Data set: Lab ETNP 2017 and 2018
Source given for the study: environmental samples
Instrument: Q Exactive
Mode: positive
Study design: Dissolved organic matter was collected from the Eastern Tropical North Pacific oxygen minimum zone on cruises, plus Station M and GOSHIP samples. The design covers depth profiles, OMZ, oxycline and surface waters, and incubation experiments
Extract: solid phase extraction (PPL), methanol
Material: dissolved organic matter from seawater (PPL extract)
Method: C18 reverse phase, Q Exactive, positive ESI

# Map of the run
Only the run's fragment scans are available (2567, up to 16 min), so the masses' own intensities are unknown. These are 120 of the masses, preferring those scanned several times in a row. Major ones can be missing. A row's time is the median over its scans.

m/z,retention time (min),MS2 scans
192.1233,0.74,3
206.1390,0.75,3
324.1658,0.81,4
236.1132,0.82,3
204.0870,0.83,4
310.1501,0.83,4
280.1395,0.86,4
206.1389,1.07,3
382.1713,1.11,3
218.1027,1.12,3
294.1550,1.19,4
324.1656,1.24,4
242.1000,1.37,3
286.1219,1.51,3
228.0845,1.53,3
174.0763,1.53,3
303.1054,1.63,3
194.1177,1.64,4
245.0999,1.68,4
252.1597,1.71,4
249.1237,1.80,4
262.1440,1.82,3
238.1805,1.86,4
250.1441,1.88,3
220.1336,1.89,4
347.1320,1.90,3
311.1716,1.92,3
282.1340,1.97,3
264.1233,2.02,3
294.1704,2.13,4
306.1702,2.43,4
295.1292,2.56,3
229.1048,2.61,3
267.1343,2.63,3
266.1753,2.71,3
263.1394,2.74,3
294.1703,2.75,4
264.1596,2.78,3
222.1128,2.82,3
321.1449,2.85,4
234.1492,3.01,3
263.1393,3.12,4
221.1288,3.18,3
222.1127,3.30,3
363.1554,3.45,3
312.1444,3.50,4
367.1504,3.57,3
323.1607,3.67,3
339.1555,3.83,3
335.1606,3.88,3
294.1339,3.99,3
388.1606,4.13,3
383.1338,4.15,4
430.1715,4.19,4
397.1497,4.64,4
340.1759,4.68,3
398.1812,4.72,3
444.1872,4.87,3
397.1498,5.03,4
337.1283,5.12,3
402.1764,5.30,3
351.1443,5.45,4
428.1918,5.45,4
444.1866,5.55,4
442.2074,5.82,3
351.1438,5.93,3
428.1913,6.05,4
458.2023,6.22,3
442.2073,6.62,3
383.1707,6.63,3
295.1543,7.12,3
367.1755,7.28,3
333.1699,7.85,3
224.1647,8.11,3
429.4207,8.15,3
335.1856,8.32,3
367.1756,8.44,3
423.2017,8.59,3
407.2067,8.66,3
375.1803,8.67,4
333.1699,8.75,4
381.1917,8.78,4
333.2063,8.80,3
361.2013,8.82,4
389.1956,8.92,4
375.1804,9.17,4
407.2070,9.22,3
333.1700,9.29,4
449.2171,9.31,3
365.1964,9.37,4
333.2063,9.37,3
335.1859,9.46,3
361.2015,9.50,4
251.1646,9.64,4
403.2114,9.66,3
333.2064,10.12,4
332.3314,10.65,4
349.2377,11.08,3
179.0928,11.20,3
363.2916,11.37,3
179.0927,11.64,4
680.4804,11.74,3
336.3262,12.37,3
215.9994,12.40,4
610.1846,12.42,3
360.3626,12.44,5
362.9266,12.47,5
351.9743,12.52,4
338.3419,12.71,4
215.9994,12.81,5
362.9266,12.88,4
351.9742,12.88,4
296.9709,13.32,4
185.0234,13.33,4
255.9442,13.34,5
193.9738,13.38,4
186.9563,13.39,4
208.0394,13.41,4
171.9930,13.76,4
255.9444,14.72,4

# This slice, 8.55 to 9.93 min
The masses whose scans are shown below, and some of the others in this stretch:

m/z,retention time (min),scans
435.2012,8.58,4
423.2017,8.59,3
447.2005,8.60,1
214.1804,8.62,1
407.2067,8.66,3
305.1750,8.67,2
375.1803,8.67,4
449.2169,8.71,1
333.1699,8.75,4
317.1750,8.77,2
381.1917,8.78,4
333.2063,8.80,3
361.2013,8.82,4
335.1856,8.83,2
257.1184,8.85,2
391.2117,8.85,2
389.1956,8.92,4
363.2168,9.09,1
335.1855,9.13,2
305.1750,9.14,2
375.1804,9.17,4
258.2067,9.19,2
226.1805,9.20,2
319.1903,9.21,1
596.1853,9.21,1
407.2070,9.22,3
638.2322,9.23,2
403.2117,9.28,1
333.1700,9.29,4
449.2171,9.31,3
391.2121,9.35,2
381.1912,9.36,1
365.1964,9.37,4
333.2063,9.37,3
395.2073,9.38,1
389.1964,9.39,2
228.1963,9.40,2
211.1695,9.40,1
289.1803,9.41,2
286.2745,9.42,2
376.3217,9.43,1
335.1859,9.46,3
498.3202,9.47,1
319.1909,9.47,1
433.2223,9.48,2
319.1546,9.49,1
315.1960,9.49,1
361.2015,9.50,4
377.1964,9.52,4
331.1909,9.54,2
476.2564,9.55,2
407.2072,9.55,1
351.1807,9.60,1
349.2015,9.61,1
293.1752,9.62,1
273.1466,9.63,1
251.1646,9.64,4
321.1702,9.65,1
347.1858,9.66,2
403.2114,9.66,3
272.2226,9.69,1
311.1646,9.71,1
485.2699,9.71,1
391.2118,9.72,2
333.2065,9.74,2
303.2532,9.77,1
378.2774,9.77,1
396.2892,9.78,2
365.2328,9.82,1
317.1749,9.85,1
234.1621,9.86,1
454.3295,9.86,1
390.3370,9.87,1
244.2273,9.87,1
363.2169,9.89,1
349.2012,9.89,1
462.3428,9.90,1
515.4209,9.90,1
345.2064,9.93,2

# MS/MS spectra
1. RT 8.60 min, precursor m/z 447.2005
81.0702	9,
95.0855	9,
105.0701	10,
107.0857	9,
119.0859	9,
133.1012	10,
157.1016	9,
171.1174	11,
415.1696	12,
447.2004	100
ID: Ion formula probably C24H31O8+. This scan alone may not settle the call. (p = 0.80).
Annotated peaks:
- 447.2004 C24H31O8+ precursor
- 171.1174 C13H15+
- 157.1016 C12H13+
- 133.1012 C10H13+
- 119.0859 C9H11+
- 107.0857 C8H11+
- 105.0701 C8H9+
- 95.0855 C7H11+
- 81.0702 C6H9+

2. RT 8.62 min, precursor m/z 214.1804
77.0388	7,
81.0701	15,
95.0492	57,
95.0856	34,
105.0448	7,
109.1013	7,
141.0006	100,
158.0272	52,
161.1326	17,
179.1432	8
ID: The ion is C12H24NO2+. Much of the strong signal is not assigned to this ion.

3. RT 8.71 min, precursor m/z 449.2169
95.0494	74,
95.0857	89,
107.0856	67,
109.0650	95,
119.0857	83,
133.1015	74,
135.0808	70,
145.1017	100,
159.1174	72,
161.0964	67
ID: C24H33O8+; most likely C24H32O8 as [M+H]+. No structure assigned. (p = 0.72).
Annotated peaks:
- 161.0964 C11H13O+
- 159.1174 C12H15+
- 145.1017 C11H13+
- 135.0808 C9H11O+
- 133.1015 C10H13+
- 119.0857 C9H11+
- 109.0650 C7H9O+
- 107.0856 C8H11+
- 95.0857 C7H11+
- 95.0494 C6H7O+

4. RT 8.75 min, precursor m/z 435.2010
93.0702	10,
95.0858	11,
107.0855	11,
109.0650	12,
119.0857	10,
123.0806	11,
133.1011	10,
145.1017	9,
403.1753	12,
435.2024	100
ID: C23H31O8+; most likely C23H30O8 as [M+H]+. No structure assigned. (p = 0.81).
Annotated peaks:
- 435.2024 C23H31O8+ precursor
- 403.1753 C22H27O7+ (CH4O lost)
- 145.1017 C11H13+
- 133.1011 C10H13+
- 123.0806 C8H11O+
- 119.0857 C9H11+
- 109.0650 C7H9O+
- 107.0855 C8H11+
- 95.0858 C7H11+
- 93.0702 C7H9+

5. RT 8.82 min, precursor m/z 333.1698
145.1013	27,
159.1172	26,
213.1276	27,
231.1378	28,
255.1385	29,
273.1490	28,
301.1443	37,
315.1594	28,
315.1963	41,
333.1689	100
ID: The ion is C19H25O5+. (p = 1.00).
Annotated peaks:
- 333.1689 C19H25O5+ precursor
- 315.1594 C19H23O4+ (H2O lost)
- 301.1443 C18H21O4+ (CH4O lost)
- 273.1490 C17H21O3+ (C2H4O2 lost)
- 255.1385 C17H19O2+ (C2H6O3 lost)
- 231.1378 C15H19O2+
- 213.1276 C15H17O+
- 159.1172 C12H15+
- 145.1013 C11H13+

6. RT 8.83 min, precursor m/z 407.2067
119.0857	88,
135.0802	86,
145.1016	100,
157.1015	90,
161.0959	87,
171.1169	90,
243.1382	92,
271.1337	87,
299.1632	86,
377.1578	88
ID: C22H31O7+; most likely C22H30O7 as [M+H]+. No structure assigned. (p = 0.83).
Structure candidates for C22H30O7 [M+H]+, most likely first:
- COC1=C(C)C2(O)CC(=O)OC3CC4C(C)CC(O)C(=O)C4(C)C(C)(C1=O)C32C 0.06
- Picrasin E, COC1=CC(C)C2CC3OC(=O)CC4(O)C(C)C5OCOC5C(C2(C)C1=O)C34C 0.06
- not listed 0.88
Annotated peaks:
- 271.1337 C17H19O3+
- 243.1382 C16H19O2+
- 171.1169 C13H15+
- 161.0959 C11H13O+
- 157.1015 C12H13+
- 145.1016 C11H13+
- 135.0802 C9H11O+
- 119.0857 C9H11+

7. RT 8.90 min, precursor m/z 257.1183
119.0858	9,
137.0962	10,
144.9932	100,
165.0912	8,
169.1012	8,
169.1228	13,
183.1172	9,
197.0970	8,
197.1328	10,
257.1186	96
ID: Ion formula probably C11H22NaO3S+. (p = 0.67).
Annotated peaks:
- 257.1186 C11H22NaO3S+ precursor
- 197.0970 C9H18NaOS+ (C2H4O2 lost)
- 183.1172 C9H20NaS+ (C2H2O3 lost)
- 169.1228 C10H17O2+
- 144.9932 C3H6NaO3S+
- 137.0962 C9H13O+
- 119.0858 C9H11+

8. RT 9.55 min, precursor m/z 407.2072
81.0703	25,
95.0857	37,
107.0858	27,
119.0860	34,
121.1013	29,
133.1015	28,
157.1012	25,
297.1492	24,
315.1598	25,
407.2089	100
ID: C22H31O7+; most likely C22H30O7 as [M+H]+. No structure assigned. (p = 0.83). Likely class: Prenol lipids.
Annotated peaks:
- 407.2089 C22H31O7+ precursor
- 315.1598 C19H23O4+ (C3H8O3 lost)
- 297.1492 C19H21O3+
- 157.1012 C12H13+
- 133.1015 C10H13+
- 121.1013 C9H13+
- 119.0860 C9H11+
- 107.0858 C8H11+
- 95.0857 C7H11+
- 81.0703 C6H9+

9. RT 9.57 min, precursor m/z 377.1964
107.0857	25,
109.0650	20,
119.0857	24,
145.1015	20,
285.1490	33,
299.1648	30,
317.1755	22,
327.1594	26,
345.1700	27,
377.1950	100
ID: The ion is C21H29O6+. (p = 1.00).
Annotated peaks:
- 377.1950 C21H29O6+ precursor
- 345.1700 C20H25O5+ (CH4O lost)
- 327.1594 C20H23O4+
- 317.1755 C19H25O4+ (C2H4O2 lost)
- 299.1648 C19H23O3+ (C2H6O3 lost)
- 285.1490 C18H21O3+ (C3H8O3 lost)
- 145.1015 C11H13+
- 119.0857 C9H11+
- 109.0650 C7H9O+
- 107.0857 C8H11+

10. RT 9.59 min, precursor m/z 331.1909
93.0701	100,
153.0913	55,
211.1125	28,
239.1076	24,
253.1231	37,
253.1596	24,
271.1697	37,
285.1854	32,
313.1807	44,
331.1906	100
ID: The ion is C20H27O4+. (p = 1.00).
Annotated peaks:
- 331.1906 C20H27O4+ precursor
- 313.1807 C20H25O3+ (H2O lost)
- 285.1854 C19H25O2+ (CH2O2 lost)
- 271.1697 C18H23O2+ (C2H4O2 lost)
- 253.1596 C18H21O+ (C2H6O3 lost)
- 253.1231 C17H17O2+
- 211.1125 C15H15O+
- 153.0913 C9H13O2+
- 93.0701 C7H9+

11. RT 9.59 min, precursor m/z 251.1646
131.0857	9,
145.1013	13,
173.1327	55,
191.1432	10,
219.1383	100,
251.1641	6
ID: Level 3: related to the [M+H]+ ion of Methyl jasmonate, CCC=CCC1C(=O)CCC1CC(=O)OC, with +C2H2 (+26.0157 Da). That gives C15H22O3 ([M+H]+). The formula is firmer than the structure.
Annotated peaks:
- 251.1641 C15H23O3+ precursor
- 219.1383 C14H19O2+ (CH4O lost)
- 191.1432 C13H19O+ (C2H4O2 lost)
- 173.1327 C13H17+ (C2H6O3 lost)
- 145.1013 C11H13+
- 131.0857 C10H11+

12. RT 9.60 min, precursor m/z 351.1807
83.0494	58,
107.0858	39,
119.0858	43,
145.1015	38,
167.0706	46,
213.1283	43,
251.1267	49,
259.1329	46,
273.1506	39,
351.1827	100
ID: The ion is C19H27O6+. (p = 0.97).
Annotated peaks:
- 351.1827 C19H27O6+ precursor
- 259.1329 C16H19O3+ (C3H8O3 lost)
- 213.1283 C15H17O+
- 167.0706 C9H11O3+
- 145.1015 C11H13+
- 119.0858 C9H11+
- 107.0858 C8H11+
- 83.0494 C5H7O+

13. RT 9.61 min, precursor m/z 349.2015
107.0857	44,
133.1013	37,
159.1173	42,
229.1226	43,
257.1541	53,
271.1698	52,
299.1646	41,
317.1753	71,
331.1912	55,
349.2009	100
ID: The ion is C20H29O5+. (p = 1.00).
Annotated peaks:
- 349.2009 C20H29O5+ precursor
- 331.1912 C20H27O4+ (H2O lost)
- 317.1753 C19H25O4+ (CH4O lost)
- 299.1646 C19H23O3+
- 271.1698 C18H23O2+ (C2H6O3 lost)
- 257.1541 C17H21O2+ (C3H8O3 lost)
- 229.1226 C15H17O2+
- 159.1173 C12H15+
- 133.1013 C10H13+
- 107.0857 C8H11+

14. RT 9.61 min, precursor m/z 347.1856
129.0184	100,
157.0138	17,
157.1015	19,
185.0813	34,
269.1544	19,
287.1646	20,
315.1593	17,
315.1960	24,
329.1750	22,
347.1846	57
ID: The ion is C20H27O5+. (p = 1.00).
Annotated peaks:
- 347.1846 C20H27O5+ precursor
- 329.1750 C20H25O4+ (H2O lost)
- 315.1593 C19H23O4+ (CH4O lost)
- 287.1646 C18H23O3+ (C2H4O2 lost)
- 269.1544 C18H21O2+ (C2H6O3 lost)
- 185.0813 C9H13O4+
- 157.1015 C12H13+
- 157.0138 C6H5O5+
- 129.0184 C5H5O4+

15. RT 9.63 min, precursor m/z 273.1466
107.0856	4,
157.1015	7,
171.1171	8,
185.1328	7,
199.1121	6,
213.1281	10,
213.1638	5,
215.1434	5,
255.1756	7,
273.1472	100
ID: Elutes with scan 11, and the two masses fit one molecule, C15H22O3, as [M+H]+ there and [M+Na]+ here. So this ion is probably C15H22NaO3+.
Annotated peaks:
- 273.1472 C15H22NaO3+ precursor
- 215.1434 C15H19O+
- 213.1281 C15H17O+
- 199.1121 C14H15O+
- 185.1328 C14H17+
- 171.1171 C13H15+
- 157.1015 C12H13+
- 107.0856 C8H11+

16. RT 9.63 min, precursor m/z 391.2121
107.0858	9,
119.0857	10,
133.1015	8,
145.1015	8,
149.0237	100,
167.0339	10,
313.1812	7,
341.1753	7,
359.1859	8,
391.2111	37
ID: The ion is C22H31O6+. (p = 1.00).
Annotated peaks:
- 391.2111 C22H31O6+ precursor
- 359.1859 C21H27O5+ (CH4O lost)
- 341.1753 C21H25O4+
- 313.1812 C20H25O3+ (C2H6O3 lost)
- 167.0339 C8H7O4+
- 149.0237 C8H5O3+
- 145.1015 C11H13+
- 133.1015 C10H13+
- 119.0857 C9H11+
- 107.0858 C8H11+

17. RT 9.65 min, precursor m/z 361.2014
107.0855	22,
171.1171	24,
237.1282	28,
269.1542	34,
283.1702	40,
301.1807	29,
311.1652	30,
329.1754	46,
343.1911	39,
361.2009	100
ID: The ion is C21H29O5+. (p = 1.00).
Annotated peaks:
- 361.2009 C21H29O5+ precursor
- 343.1911 C21H27O4+ (H2O lost)
- 329.1754 C20H25O4+ (CH4O lost)
- 311.1652 C20H23O3+
- 301.1807 C19H25O3+ (C2H4O2 lost)
- 283.1702 C19H23O2+ (C2H6O3 lost)
- 269.1542 C18H21O2+ (C3H8O3 lost)
- 171.1171 C13H15+
- 107.0855 C8H11+

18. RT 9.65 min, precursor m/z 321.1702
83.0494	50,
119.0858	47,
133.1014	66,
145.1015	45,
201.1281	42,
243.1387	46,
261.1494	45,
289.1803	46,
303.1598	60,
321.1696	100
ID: C18H25O5+; most likely C18H24O5 as [M+H]+. No structure assigned. (p = 0.86).
Annotated peaks:
- 321.1696 C18H25O5+ precursor
- 303.1598 C18H23O4+ (H2O lost)
- 261.1494 C16H21O3+ (C2H4O2 lost)
- 243.1387 C16H19O2+ (C2H6O3 lost)
- 201.1281 C14H17O+
- 145.1015 C11H13+
- 133.1014 C10H13+
- 119.0858 C9H11+
- 83.0494 C5H7O+

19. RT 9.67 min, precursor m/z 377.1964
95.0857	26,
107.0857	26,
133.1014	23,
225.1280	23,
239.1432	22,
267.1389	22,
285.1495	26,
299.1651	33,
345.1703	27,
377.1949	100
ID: C21H29O6+; most likely C21H28O6 as [M+H]+. No structure assigned. (p = 0.83). Likely class: Prenol lipids.
Annotated peaks:
- 377.1949 C21H29O6+ precursor
- 345.1703 C20H25O5+ (CH4O lost)
- 299.1651 C19H23O3+ (C2H6O3 lost)
- 285.1495 C18H21O3+ (C3H8O3 lost)
- 267.1389 C18H19O2+
- 239.1432 C17H19O+
- 225.1280 C16H17O+
- 133.1014 C10H13+
- 107.0857 C8H11+
- 95.0857 C7H11+

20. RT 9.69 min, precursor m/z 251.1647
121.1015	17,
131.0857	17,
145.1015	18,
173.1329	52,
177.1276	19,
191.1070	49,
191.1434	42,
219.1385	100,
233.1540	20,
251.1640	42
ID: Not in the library, but it fragments like Methyl jasmonate (CCC=CCC1C(=O)CCC1CC(=O)OC) offset by +26.0157 = +C2H2. Ion C15H23O3+, neutral C15H22O3. Most simply C2H2 more (two carbons and a double bond), position undetermined. The scaffold is a hypothesis.
Annotated peaks:
- 251.1640 C15H23O3+ precursor
- 233.1540 C15H21O2+ (H2O lost)
- 219.1385 C14H19O2+ (CH4O lost)
- 191.1434 C13H19O+ (C2H4O2 lost)
- 191.1070 C12H15O2+ (C3H8O lost)
- 177.1276 C12H17O+ (C3H6O2 lost)
- 173.1329 C13H17+ (C2H6O3 lost)
- 145.1015 C11H13+
- 131.0857 C10H11+
- 121.1015 C9H13+

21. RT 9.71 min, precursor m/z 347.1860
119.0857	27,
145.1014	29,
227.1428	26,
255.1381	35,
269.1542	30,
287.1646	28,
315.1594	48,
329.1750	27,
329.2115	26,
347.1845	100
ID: The ion is C20H27O5+. (p = 1.00).
Annotated peaks:
- 347.1845 C20H27O5+ precursor
- 329.1750 C20H25O4+ (H2O lost)
- 315.1594 C19H23O4+ (CH4O lost)
- 287.1646 C18H23O3+ (C2H4O2 lost)
- 269.1542 C18H21O2+ (C2H6O3 lost)
- 255.1381 C17H19O2+ (C3H8O3 lost)
- 227.1428 C16H19O+
- 145.1014 C11H13+
- 119.0857 C9H11+

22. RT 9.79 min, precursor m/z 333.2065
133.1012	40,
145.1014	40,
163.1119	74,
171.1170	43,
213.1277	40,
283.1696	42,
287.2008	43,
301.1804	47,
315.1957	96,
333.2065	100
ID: The ion is C20H29O4+. (p = 1.00).
Annotated peaks:
- 333.2065 C20H29O4+ precursor
- 315.1957 C20H27O3+ (H2O lost)
- 301.1804 C19H25O3+ (CH4O lost)
- 287.2008 C19H27O2+ (CH2O2 lost)
- 283.1696 C19H23O2+
- 213.1277 C15H17O+
- 171.1170 C13H15+
- 163.1119 C11H15O+
- 145.1014 C11H13+
- 133.1012 C10H13+

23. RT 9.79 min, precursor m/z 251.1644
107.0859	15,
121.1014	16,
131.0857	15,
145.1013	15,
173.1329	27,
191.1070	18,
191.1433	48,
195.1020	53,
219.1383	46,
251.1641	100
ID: C15H23O3+; most likely C15H22O3 as [M+H]+. No structure assigned. (p = 0.95).
Annotated peaks:
- 251.1641 C15H23O3+ precursor
- 219.1383 C14H19O2+ (CH4O lost)
- 195.1020 C11H15O3+ (C4H8 lost)
- 191.1433 C13H19O+ (C2H4O2 lost)
- 191.1070 C12H15O2+ (C3H8O lost)
- 173.1329 C13H17+ (C2H6O3 lost)
- 145.1013 C11H13+
- 131.0857 C10H11+
- 121.1014 C9H13+
- 107.0859 C8H11+

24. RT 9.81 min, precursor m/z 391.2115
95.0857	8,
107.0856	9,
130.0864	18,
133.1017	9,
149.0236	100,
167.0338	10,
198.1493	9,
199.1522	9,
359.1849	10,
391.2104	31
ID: The ion is C22H31O6+. (p = 0.98).
Annotated peaks:
- 391.2104 C22H31O6+ precursor
- 359.1849 C21H27O5+ (CH4O lost)
- 167.0338 C8H7O4+
- 149.0236 C8H5O3+
- 133.1017 C10H13+
- 107.0856 C8H11+
- 95.0857 C7H11+

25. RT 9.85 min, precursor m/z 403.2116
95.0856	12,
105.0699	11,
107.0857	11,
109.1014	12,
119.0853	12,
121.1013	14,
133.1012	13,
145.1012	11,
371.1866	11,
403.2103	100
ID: The ion is C23H31O6+. (p = 0.96).
Annotated peaks:
- 403.2103 C23H31O6+ precursor
- 371.1866 C22H27O5+ (CH4O lost)
- 145.1012 C11H13+
- 133.1012 C10H13+
- 121.1013 C9H13+
- 119.0853 C9H11+
- 109.1014 C8H13+
- 107.0857 C8H11+
- 105.0699 C8H9+
- 95.0856 C7H11+

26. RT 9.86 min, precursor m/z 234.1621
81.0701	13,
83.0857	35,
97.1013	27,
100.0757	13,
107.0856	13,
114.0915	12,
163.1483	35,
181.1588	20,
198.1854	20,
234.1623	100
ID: Ion formula probably C12H25ClNO+. (p = 0.79).
Annotated peaks:
- 234.1623 C12H25ClNO+ precursor
- 198.1854 C12H24NO+ (HCl lost)
- 114.0915 C6H12NO+
- 107.0856 C8H11+
- 100.0757 C5H10NO+
- 97.1013 C7H13+
- 83.0857 C6H11+
- 81.0701 C6H9+

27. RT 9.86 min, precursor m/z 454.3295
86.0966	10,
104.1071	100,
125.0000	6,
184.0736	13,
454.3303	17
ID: Likely the lipid LPC O-14:0 (C22H48NO6P, [M+H]+). (p = 0.80).
Annotated peaks:
- 454.3303 C22H49NO6P+ precursor
- 184.0736 C5H15NO4P+
- 125.0000 C2H6O4P+
- 104.1071 C5H14NO+
- 86.0966 C5H12N+

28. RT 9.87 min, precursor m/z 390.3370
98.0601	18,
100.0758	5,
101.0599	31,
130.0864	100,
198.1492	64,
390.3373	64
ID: The ion is C25H44NO2+. (p = 0.97).
Annotated peaks:
- 390.3373 C25H44NO2+ precursor
- 198.1492 C11H20NO2+
- 130.0864 C6H12NO2+
- 101.0599 C5H9O2+
- 100.0758 C5H10NO+
- 98.0601 C5H8NO+

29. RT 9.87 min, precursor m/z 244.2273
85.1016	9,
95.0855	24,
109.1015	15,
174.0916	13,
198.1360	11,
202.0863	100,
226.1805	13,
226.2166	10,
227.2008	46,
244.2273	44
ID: The ion is C14H30NO2+.

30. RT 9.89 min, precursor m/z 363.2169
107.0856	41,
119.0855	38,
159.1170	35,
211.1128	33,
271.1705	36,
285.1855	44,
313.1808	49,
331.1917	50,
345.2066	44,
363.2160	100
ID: The ion is C21H31O5+. (p = 1.00).
Annotated peaks:
- 363.2160 C21H31O5+ precursor
- 345.2066 C21H29O4+ (H2O lost)
- 331.1917 C20H27O4+ (CH4O lost)
- 313.1808 C20H25O3+
- 285.1855 C19H25O2+ (C2H6O3 lost)
- 271.1705 C18H23O2+ (C3H8O3 lost)
- 159.1170 C12H15+
- 119.0855 C9H11+
- 107.0856 C8H11+

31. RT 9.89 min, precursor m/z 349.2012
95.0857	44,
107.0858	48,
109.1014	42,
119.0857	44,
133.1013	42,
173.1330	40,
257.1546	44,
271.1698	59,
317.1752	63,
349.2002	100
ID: The ion is C20H29O5+. (p = 1.00).
Annotated peaks:
- 349.2002 C20H29O5+ precursor
- 317.1752 C19H25O4+ (CH4O lost)
- 271.1698 C18H23O2+ (C2H6O3 lost)
- 257.1546 C17H21O2+ (C3H8O3 lost)
- 173.1330 C13H17+
- 133.1013 C10H13+
- 119.0857 C9H11+
- 109.1014 C8H13+
- 107.0858 C8H11+
- 95.0857 C7H11+

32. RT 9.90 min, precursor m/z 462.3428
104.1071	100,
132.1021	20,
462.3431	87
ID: The ion is C24H48NO7+. (p = 0.90).
Annotated peaks:
- 462.3431 C24H48NO7+ precursor
- 132.1021 C6H14NO2+
- 104.1071 C5H14NO+

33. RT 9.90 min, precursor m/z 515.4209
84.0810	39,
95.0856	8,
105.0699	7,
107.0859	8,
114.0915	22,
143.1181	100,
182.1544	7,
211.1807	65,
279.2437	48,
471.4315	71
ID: C32H55N2O3+; most likely C32H54N2O3 as [M+H]+. No structure assigned. (p = 0.85).
Annotated peaks:
- 471.4315 C31H55N2O+ (CO2 lost)
- 279.2437 C17H31N2O+
- 211.1807 C12H23N2O+
- 182.1544 C11H20NO+
- 143.1181 C7H15N2O+
- 114.0915 C6H12NO+
- 107.0859 C8H11+
- 105.0699 C8H9+
- 95.0856 C7H11+
- 84.0810 C5H10N+

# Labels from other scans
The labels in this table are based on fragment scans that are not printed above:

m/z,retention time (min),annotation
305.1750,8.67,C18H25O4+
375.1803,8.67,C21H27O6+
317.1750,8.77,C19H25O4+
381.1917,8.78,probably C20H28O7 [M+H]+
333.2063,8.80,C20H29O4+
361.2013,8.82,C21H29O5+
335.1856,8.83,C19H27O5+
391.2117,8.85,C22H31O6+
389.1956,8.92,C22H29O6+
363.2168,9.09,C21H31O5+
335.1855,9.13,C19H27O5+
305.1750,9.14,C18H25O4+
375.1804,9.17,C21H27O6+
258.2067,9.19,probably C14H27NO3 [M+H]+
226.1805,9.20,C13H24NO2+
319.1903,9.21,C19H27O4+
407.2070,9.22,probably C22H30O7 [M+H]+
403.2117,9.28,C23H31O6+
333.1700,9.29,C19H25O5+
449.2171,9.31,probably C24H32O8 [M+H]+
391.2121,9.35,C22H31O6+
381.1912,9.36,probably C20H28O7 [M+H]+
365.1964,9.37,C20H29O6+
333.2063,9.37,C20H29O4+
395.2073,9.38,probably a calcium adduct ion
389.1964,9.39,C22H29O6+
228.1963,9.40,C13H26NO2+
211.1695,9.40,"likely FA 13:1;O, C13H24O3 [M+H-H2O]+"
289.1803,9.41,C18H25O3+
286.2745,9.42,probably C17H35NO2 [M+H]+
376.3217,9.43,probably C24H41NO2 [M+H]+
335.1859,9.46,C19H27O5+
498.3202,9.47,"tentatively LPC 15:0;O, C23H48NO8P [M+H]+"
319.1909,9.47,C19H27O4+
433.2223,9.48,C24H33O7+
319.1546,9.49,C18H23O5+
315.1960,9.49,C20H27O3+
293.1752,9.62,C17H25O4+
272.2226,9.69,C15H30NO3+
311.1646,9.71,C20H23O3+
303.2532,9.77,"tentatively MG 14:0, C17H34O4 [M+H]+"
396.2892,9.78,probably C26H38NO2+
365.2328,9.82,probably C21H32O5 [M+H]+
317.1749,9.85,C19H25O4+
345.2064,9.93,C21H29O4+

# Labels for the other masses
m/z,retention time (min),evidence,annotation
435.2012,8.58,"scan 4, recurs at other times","probably C23H30O8 [M+H]+ (perhaps background, or a peak's tail)"
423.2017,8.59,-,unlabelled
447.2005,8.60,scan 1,tentatively C24H31O8+
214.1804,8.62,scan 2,probably C12H24NO2+ (the spectrum may be mixed)
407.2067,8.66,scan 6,probably C22H30O7 [M+H]+
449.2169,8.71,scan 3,probably C24H32O8 [M+H]+
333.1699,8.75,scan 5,C19H25O5+
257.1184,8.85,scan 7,tentatively C11H22NaO3S+
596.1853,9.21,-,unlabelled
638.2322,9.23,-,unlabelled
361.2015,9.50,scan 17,C21H29O5+
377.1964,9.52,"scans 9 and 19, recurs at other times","probably C21H28O6 [M+H]+ (perhaps background, or a peak's tail)"
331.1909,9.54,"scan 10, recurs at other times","C20H27O4+ (perhaps background, or a peak's tail)"
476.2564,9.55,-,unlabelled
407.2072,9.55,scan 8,probably C22H30O7 [M+H]+
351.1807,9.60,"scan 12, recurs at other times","C19H27O6+ (perhaps background, or a peak's tail)"
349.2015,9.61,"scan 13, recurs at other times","C20H29O5+ (perhaps background, or a peak's tail)"
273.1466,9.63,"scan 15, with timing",probably [M+Na]+ of the molecule that gives 251.1646 (C15H22O3)
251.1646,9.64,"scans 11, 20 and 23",probably C15H22O3 [M+H]+
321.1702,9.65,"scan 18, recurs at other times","probably C18H24O5 [M+H]+ (perhaps background, or a peak's tail)"
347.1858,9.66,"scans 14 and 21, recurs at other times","C20H27O5+ (perhaps background, or a peak's tail)"
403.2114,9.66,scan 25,C23H31O6+
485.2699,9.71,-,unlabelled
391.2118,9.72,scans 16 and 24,C22H31O6+
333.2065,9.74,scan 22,C20H29O4+
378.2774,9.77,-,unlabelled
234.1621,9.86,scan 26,tentatively C12H25ClNO+
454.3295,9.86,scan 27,"likely LPC O-14:0, C22H48NO6P [M+H]+"
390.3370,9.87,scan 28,C25H44NO2+
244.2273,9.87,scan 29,probably C14H30NO2+
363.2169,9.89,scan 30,C21H31O5+
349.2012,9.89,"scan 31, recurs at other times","C20H29O5+ (perhaps background, or a peak's tail)"
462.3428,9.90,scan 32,C24H48NO7+
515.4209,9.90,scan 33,probably C32H54N2O3 [M+H]+

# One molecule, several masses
- At 9.64 min, 2 masses probably come from one molecule, C15H22O3: 251.1646 [M+H]+ and 273.1466 [M+Na]+.